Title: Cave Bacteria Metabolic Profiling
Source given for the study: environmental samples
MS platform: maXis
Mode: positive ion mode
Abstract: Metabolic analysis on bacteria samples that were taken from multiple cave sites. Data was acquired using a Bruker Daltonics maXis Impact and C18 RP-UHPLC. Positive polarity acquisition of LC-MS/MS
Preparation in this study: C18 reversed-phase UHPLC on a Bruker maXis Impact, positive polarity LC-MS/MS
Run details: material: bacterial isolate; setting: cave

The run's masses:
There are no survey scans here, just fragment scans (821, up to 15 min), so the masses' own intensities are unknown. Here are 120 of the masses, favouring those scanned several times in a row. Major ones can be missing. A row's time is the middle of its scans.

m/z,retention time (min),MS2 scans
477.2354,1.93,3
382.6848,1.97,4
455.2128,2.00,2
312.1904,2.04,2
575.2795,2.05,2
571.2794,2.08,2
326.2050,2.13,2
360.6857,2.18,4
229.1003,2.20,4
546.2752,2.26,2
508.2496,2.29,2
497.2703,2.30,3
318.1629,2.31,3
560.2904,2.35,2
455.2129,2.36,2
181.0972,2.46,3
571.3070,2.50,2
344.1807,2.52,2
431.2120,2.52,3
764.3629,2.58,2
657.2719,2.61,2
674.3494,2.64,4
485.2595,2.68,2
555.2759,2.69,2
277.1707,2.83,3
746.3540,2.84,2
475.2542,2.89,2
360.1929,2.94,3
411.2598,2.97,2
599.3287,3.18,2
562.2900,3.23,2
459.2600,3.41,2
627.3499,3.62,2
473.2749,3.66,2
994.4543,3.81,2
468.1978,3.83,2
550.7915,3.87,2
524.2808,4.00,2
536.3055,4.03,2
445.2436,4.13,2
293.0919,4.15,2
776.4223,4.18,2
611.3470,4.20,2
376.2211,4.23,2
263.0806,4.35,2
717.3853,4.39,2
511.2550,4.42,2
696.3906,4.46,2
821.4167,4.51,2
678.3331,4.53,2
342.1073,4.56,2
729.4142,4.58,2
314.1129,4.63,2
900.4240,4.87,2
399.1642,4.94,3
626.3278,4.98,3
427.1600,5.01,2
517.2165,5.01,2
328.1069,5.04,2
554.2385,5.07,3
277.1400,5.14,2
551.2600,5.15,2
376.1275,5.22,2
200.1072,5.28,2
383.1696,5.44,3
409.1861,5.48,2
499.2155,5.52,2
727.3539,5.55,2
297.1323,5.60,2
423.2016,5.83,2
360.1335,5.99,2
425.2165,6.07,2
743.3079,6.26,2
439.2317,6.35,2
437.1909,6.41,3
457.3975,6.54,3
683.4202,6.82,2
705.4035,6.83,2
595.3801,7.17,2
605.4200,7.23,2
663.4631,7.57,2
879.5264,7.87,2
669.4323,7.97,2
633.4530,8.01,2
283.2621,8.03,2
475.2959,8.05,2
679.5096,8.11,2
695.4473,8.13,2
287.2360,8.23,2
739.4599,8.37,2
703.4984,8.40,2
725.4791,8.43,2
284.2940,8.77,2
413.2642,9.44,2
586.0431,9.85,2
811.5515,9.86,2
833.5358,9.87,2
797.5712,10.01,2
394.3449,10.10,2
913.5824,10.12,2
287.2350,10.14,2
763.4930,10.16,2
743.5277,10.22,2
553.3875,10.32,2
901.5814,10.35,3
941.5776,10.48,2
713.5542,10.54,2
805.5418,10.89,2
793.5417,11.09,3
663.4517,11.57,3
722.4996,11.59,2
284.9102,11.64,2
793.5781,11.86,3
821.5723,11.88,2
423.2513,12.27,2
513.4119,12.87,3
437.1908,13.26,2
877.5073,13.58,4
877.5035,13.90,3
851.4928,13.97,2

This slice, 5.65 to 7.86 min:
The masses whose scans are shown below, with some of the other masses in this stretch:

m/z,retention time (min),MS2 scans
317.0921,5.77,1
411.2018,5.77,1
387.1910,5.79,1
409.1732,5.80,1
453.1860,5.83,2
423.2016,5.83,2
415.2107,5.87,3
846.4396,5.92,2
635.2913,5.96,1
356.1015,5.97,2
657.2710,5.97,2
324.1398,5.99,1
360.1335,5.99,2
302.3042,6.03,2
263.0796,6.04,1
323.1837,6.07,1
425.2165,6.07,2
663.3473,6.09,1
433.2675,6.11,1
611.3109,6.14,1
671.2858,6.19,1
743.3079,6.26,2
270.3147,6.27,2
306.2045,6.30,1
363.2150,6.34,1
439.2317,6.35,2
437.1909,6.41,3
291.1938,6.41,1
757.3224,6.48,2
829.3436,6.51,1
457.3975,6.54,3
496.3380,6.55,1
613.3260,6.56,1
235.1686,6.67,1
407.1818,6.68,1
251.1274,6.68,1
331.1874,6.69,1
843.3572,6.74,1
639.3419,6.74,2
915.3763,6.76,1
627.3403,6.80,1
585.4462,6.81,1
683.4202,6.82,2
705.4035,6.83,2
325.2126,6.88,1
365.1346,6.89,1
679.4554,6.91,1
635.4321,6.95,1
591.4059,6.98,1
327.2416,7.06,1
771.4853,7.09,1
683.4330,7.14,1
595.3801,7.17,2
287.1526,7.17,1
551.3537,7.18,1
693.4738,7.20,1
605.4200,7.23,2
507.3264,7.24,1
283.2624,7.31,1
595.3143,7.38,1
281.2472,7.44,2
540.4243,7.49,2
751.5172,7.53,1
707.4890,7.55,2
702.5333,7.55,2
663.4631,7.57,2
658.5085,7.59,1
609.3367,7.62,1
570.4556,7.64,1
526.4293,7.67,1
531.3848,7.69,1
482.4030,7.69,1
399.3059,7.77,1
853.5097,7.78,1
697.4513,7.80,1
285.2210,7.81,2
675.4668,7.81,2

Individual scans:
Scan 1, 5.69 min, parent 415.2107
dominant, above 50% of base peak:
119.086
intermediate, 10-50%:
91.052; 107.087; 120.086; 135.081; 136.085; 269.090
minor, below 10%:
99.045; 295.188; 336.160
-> Likely formula C24H30O6 ([M+H]+, ion C24H31O6+). A better scan would help confirm this. Confidence 0.73.
Peaks:
- 99.045 = C5H7O2+
- 107.087 = C8H11+
- 119.086 = C9H11+
- 135.081 = C9H11O+
- 295.188 = C17H27O4+

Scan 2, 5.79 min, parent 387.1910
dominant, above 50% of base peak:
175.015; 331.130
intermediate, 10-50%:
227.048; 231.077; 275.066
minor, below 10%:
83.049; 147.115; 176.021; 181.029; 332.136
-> Ion formula probably C19H32O6P+. Confidence 0.66.
Possible structures for C19H31O6P [M+H]+ (probability):
- CC(C)(C)c1ccc(OP2(=O)OCC(CO)(CO)CO2)c(C(C)(C)C)c1 (in silico) 0.18
- other 0.82
Peaks:
- 83.049 = C5H7O+
- 175.015 = C6H8O4P+
- 227.048 = C10H12O4P+
- 231.077 = C10H16O4P+
- 275.066 = C11H16O6P+
- 331.130 = C15H24O6P+ (C4H8 lost)

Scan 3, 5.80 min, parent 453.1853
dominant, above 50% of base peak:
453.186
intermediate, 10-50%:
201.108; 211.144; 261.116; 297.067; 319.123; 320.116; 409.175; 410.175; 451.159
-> Ion formula probably C24H30NaO7+. This ion alone may not settle the call.

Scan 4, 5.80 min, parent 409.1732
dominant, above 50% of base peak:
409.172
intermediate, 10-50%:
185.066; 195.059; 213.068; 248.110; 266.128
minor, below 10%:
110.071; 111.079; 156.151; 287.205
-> Ion formula probably C21H26N2NaO5+. This ion alone may not settle the call. Confidence 0.70.
Peaks:
- 248.110 = C17H14NO+
- 409.172 = precursor

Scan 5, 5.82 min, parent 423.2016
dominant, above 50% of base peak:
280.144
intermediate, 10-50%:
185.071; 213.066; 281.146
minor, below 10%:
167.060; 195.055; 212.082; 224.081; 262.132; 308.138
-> Tentatively CC(C)CC(NC(=O)c1cc2c(cn1)[nH]c1ccccc12)C(=O)N1CCCC1C(=O)O or a related isomer (C23H26N4O4, [M+H]+). Confidence 0.67. Class: Carboxylic acids and derivatives.
Peaks:
- 167.060 = C11H7N2+
- 185.071 = C11H9N2O+
- 195.055 = C12H7N2O+
- 213.066 = C12H9N2O2+
- 262.132 = C17H16N3+
- 280.144 = C17H18N3O+
- 308.138 = C18H18N3O2+

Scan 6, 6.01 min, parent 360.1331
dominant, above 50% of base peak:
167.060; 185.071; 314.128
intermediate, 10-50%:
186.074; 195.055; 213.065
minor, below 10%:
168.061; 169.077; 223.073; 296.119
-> [M+H]+ of C21H17N3O3, probably O=C(NC(Cc1ccccc1)C(=O)O)c1nccc2c1[nH]c1ccccc12. Confidence 0.72. Class: Carboxylic acids and derivatives.
Possible structures for C21H17N3O3 [M+H]+ (probability):
- O=C(NC(Cc1ccccc1)C(=O)O)c1nccc2c1[nH]c1ccccc12 0.72
- O=C(NC(Cc1ccccc1)C(=O)O)c1cc2c(cn1)[nH]c1ccccc12 0.06
- other 0.22
Peaks:
- 167.060 = C11H7N2+ (*c1nccc2c1[nH]c1ccccc12)
- 169.077 = C11H9N2+ (*c1nccc2c1[nH]c1ccccc12)
- 185.071 = C11H9N2O+
- 195.055 = C12H7N2O+ (*C(=O)c1nccc2c1[nH]c1ccccc12)
- 213.065 = C12H9N2O2+
- 296.119 = C20H14N3+ (CH2O2 + H2O lost)
- 314.128 = C20H16N3O+ (CH2O2 lost)

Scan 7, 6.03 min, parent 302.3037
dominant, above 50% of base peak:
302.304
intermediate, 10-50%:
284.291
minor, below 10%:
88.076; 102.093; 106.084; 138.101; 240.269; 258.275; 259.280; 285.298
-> Ion formula probably C18H40NO2+.

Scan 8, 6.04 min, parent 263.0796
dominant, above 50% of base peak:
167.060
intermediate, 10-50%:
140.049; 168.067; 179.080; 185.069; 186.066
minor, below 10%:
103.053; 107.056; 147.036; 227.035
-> Likely formula C14H12N2O2 ([M+Na]+, ion C14H12N2NaO2+). Confidence 0.77.
Possible structures for C14H12N2O2 [M+Na]+ (probability):
- CCOC(=O)c1cc2c(cn1)[nH]c1ccccc12 0.50
- CCOC(=O)c1cc2c3ccccc3nc-2c[nH]1 0.08
- other 0.42
Peaks:
- 140.049 = C10H6N+

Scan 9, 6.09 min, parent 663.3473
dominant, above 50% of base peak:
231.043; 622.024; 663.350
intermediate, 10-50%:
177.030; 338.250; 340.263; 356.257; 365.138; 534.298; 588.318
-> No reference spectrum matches. No formula scored well. Neutral losses: C2H5NO2 to 588.318.

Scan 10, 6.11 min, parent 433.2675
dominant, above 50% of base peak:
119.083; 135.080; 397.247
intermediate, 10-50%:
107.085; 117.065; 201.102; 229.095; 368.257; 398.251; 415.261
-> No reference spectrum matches. Tentative formulas, best first: C24H37N2O5+ 0.44. Neutral losses: H2O to 415.261, 2 H2O to 397.247.

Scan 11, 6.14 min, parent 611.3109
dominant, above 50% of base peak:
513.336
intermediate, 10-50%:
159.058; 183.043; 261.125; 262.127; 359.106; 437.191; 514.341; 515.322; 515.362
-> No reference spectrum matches. No formula scored well. Neutral losses: H3PO4 to 513.336.

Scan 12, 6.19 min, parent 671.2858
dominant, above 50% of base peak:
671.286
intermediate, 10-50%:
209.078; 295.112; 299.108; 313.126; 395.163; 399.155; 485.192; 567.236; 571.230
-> Likely formula C30H48O15 ([M+Na]+, ion C30H48NaO15+). A better scan would help confirm this. Confidence 0.78.
Peaks:
- 209.078 = C9H14NaO4+
- 395.163 = C18H28NaO8+
- 399.155 = C15H27O12+
- 485.192 = C19H33O14+
- 567.236 = C26H40NaO12+
- 671.286 = precursor

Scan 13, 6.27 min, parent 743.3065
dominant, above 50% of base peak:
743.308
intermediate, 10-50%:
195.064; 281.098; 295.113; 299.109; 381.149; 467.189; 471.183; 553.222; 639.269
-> Likely formula C33H52O17 ([M+Na]+, ion C33H52NaO17+). A better scan would help confirm this. Confidence 0.92.
Possible structures for C33H52O17 [M+Na]+ (probability):
- COC(=O)CC(C)OC(=O)CC(C)OC(=O)CC(C)OC(=O)CC(C)OC(=O)CC(C)OC(=O)CC(C)OC(=O)CC(C)OC(=O)CC(C)O (in silico) 0.14
- other 0.86

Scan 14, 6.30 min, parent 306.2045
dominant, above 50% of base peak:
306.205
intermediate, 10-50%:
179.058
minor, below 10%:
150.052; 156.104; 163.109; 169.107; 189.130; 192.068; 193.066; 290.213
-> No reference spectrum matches. Tentative formulas, best first: C18H28NO3+ 0.32.

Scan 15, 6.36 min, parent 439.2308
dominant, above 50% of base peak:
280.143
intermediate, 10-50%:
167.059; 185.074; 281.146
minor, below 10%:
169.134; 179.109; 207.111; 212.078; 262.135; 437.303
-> Likely formula C24H30N4O4 ([M+H]+, ion C24H31N4O4+). Confidence 0.92. Class: Carboxylic acids and derivatives. A better scan would help confirm this.
Peaks:
- 167.059 = C11H7N2+
- 169.134 = C9H17N2O+
- 207.111 = C11H15N2O2+
- 262.135 = C17H16N3+
- 280.143 = C17H18N3O+

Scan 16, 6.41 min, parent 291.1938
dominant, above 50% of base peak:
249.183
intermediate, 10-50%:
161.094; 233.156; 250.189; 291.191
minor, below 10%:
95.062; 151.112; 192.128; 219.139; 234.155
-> Ion formula probably C18H27O3+. Confidence 0.85.
Peaks:
- 151.112 = C10H15O+
- 219.139 = C14H19O2+ (C4H8O lost)
- 233.156 = C15H21O2+ (C3H6O lost)
- 249.183 = C16H25O2+ (C2H2O lost)

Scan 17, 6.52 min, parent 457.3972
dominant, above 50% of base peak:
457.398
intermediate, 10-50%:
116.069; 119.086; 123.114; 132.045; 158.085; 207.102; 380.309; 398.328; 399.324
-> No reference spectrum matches. No formula scored well. Neutral losses: C3H9N to 398.328. By mass alone: 116.069 C5H10NO2+.

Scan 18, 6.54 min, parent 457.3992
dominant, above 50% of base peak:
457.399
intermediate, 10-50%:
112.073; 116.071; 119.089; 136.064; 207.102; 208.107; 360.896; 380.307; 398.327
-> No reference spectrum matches. Tentative formulas, best first: C26H53N2O4+ 0.08. Neutral losses: C3H9N to 398.327. By mass alone: 116.071 C5H10NO2+.

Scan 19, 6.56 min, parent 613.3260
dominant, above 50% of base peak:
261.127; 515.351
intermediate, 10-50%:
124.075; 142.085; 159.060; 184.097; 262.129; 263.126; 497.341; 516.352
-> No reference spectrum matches. No formula scored well. Neutral losses: H3PO4 to 515.351.

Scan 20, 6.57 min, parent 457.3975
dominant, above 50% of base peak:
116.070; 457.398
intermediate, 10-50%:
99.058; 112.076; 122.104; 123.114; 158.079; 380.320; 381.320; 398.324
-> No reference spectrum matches. No formula scored well. Neutral losses: C3H9N to 398.324. By mass alone: 116.070 C5H10NO2+.

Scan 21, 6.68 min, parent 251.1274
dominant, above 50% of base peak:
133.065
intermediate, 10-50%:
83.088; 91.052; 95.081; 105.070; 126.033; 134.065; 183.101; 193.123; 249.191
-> Ion formula probably C14H19O4+. Some main peaks are unassigned, so the spectrum may be mixed.

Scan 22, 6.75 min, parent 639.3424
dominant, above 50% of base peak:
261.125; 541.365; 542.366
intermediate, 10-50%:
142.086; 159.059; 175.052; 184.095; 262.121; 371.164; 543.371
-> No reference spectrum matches. Tentative formulas, best first: C31H51N4O8S+ 0.13. Neutral losses: H3PO4 to 541.365.

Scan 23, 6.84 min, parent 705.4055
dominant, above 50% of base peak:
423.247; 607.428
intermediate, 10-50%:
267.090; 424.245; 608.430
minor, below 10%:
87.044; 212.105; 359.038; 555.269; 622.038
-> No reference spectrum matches. No formula scored well. Neutral losses: H3PO4 to 607.428. By mass alone: 87.044 C4H7O2+.

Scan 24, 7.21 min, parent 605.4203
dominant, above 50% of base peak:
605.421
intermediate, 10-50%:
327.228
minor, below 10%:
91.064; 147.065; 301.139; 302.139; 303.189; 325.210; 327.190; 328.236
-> Tentatively Polidocanol, CCCCCCCCCCCCOCCOCCOCCOCCOCCOCCOCCOCCOCCO or a related isomer (C30H62O10, [M+Na]+). This ion alone may not settle the call. Confidence 0.53.
Peaks:
- 147.065 = C6H11O4+
- 605.421 = precursor

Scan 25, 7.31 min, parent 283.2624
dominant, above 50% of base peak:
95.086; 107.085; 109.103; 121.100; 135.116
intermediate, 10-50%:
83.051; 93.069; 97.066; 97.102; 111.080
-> Likely formula C18H34O2 ([M+H]+, ion C18H35O2+). Confidence 0.82.
Peaks:
- 93.069 = C7H9+
- 95.086 = C7H11+
- 97.066 = C6H9O+
- 97.102 = C7H13+
- 107.085 = C8H11+
- 109.103 = C8H13+
- 111.080 = C7H11O+
- 121.100 = C9H13+
- 135.116 = C10H15+

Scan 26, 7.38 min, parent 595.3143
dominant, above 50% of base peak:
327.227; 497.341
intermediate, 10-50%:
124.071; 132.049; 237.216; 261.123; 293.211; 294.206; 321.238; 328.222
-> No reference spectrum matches. No formula scored well. Neutral losses: H3PO4 to 497.341.

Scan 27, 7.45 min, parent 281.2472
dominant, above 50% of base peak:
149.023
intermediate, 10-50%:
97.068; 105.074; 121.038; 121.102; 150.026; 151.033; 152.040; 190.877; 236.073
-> Ion formula probably C18H33O2+. Some main peaks are unassigned, so the spectrum may be mixed.

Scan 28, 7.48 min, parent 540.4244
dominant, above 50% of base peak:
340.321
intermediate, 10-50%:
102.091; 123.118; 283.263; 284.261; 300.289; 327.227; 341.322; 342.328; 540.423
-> Ion formula probably C31H58NO6+. Confidence 0.54.
Peaks:
- 102.091 = C5H12NO+
- 123.118 = C9H15+
- 283.263 = C18H35O2+
- 284.261 = C17H34NO2+
- 300.289 = C18H38NO2+
- 340.321 = C21H42NO2+
- 540.423 = precursor

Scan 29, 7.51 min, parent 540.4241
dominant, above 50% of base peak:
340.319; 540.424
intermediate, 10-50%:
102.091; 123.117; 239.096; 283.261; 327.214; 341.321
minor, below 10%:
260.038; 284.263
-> Likely formula C31H57NO6 ([M+H]+, ion C31H58NO6+). Confidence 0.75. Class: Fatty Acyls.
Possible structures for C31H57NO6 [M+H]+ (probability):
- CCCCCCCCCCCCCCCC(=O)OCCN1C(C)(C)CC(OC(=O)CCC(=O)O)CC1(C)C (in silico) 0.23
- other 0.77
Peaks:
- 102.091 = C5H12NO+
- 123.117 = C9H15+
- 283.261 = C18H35O2+
- 327.214 = C18H31O5+
- 340.319 = C21H42NO2+
- 540.424 = precursor

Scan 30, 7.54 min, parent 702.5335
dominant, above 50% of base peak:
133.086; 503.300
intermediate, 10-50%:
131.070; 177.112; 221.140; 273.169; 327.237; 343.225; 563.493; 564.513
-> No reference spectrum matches. No formula scored well.

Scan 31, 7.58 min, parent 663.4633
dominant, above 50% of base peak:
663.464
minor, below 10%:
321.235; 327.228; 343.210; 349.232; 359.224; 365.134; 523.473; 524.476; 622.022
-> Ion formula probably C33H68NaO11+. This ion alone may not settle the call.

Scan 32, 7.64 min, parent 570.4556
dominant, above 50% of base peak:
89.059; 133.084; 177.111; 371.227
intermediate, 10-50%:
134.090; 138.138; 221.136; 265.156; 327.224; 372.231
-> Likely formula C29H60O9 ([M+NH4]+, ion C29H64NO9+). A better scan would help confirm this. Confidence 0.83.
Possible structures for C29H60O9 [M+NH4]+ (probability):
- CCCCCCCCCCCC(C)OCCOCCOCCOCCOCCOCCOCCOCCO 0.22
- CCCCCCCCCCCCCOCCOCCOCCOCCOCCOCCOCCOCCO 0.15
- other 0.63
Peaks:
- 89.059 = C4H9O2+
- 133.084 = C6H13O3+
- 177.111 = C8H17O4+
- 221.136 = C10H21O5+
- 371.227 = C16H35O9+

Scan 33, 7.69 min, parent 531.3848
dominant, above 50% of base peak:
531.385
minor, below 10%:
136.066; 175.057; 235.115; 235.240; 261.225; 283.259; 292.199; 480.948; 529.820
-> Ion formula probably C27H56NaO8+. This ion alone may not settle the call.

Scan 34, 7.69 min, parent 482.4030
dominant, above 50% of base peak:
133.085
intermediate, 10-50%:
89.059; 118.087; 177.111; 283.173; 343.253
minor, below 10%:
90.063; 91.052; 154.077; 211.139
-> Ion formula probably C25H56NO7+. This spectrum alone may not be enough to confirm it. Confidence 0.57.
Possible structures for C25H52O7 [M+NH4]+ (probability):
- CCCCCCCCCCCCCOCCOCCOCCOCCOCCOCCO 0.14
- CCCCCCCCCCCC(C)OCCOCCOCCOCCOCCOCCO (in silico) 0.03
- other 0.83
Peaks:
- 91.052 = C7H7+
- 283.173 = C12H27O7+

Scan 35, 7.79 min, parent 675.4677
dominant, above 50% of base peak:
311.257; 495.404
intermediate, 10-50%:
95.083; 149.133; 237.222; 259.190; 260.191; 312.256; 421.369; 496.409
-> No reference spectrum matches. No formula scored well. Neutral losses: C6H12O6 to 495.404.

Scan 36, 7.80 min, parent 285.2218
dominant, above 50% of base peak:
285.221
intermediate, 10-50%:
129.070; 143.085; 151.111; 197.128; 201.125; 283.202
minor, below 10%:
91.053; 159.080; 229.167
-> Ion formula probably C20H29O+.

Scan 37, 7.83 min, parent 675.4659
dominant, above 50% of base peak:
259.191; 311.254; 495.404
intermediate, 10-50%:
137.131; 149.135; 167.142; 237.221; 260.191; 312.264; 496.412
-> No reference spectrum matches. No formula scored well. Neutral losses: C6H12O6 to 495.404.

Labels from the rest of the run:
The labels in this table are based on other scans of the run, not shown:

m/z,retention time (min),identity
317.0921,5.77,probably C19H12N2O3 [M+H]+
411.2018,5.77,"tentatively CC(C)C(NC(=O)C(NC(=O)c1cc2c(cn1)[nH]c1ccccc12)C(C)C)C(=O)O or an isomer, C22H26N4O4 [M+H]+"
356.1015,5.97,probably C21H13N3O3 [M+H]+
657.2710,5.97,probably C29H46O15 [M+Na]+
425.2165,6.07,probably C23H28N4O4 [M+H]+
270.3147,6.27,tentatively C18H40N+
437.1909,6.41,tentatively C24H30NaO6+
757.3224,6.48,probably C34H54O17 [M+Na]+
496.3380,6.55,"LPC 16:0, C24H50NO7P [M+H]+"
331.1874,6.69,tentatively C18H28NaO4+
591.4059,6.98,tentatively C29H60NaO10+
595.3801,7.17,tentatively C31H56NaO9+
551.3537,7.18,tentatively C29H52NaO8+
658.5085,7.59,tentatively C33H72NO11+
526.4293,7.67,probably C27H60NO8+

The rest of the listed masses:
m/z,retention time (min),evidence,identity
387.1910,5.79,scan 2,tentatively C19H32O6P+
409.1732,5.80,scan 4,tentatively C21H26N2NaO5+
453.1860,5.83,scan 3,tentatively C24H30NaO7+
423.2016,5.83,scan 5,"tentatively CC(C)CC(NC(=O)c1cc2c(cn1)[nH]c1ccccc12)C(=O)N1CCCC1C(=O)O or an isomer, C23H26N4O4 [M+H]+"
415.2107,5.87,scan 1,probably C24H30O6 [M+H]+
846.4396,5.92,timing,probably [2M+NH4]+ of the molecule that gives 415.2107 (C24H30O6)
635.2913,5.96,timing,probably [M+H]+ of the molecule that gives 657.2710 (C29H46O15)
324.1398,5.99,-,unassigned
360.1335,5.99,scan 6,"likely O=C(NC(Cc1ccccc1)C(=O)O)c1nccc2c1[nH]c1ccccc12, C21H17N3O3 [M+H]+"
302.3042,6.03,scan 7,tentatively C18H40NO2+
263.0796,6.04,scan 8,probably C14H12N2O2 [M+Na]+
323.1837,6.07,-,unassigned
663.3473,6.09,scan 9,unassigned
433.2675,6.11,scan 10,unassigned
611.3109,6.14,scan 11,unassigned
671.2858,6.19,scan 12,probably C30H48O15 [M+Na]+
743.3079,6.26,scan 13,probably C33H52O17 [M+Na]+
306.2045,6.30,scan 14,unassigned
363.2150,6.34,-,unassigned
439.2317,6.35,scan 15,probably C24H30N4O4 [M+H]+
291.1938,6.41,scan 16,tentatively C18H27O3+
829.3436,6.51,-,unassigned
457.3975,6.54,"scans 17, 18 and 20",unassigned
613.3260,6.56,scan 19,unassigned
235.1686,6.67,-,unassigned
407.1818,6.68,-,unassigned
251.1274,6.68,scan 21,tentatively C14H19O4+ (the spectrum may be mixed)
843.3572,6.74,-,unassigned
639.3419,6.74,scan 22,unassigned
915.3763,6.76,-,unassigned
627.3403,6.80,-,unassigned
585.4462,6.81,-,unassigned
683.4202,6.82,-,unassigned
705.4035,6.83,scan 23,unassigned
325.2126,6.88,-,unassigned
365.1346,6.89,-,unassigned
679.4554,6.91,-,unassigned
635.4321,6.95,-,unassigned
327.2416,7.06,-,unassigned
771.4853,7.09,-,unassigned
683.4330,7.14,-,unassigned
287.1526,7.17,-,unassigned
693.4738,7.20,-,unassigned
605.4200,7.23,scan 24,"tentatively Polidocanol or an isomer, C30H62O10 [M+Na]+, usually a lab contaminant"
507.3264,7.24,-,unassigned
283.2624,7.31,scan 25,probably C18H34O2 [M+H]+
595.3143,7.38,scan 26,unassigned
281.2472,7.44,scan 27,tentatively C18H33O2+ (the spectrum may be mixed)
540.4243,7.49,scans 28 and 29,probably C31H57NO6 [M+H]+
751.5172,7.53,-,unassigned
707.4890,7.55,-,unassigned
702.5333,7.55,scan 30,unassigned
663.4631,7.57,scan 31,tentatively C33H68NaO11+
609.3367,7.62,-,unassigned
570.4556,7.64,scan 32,probably C29H60O9 [M+NH4]+
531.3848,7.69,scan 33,tentatively C27H56NaO8+
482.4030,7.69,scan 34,tentatively C25H56NO7+
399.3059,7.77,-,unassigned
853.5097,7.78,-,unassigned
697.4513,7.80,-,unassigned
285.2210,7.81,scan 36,tentatively C20H29O+
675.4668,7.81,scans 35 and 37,unassigned

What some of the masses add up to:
- At 5.87 min, 2 masses probably come from one molecule, C24H30O6: 415.2107 [M+H]+ and 846.4396 [2M+NH4]+.
- At 5.97 min, 2 masses probably come from one molecule, C29H46O15: 657.2710 [M+Na]+ and 635.2913 [M+H]+.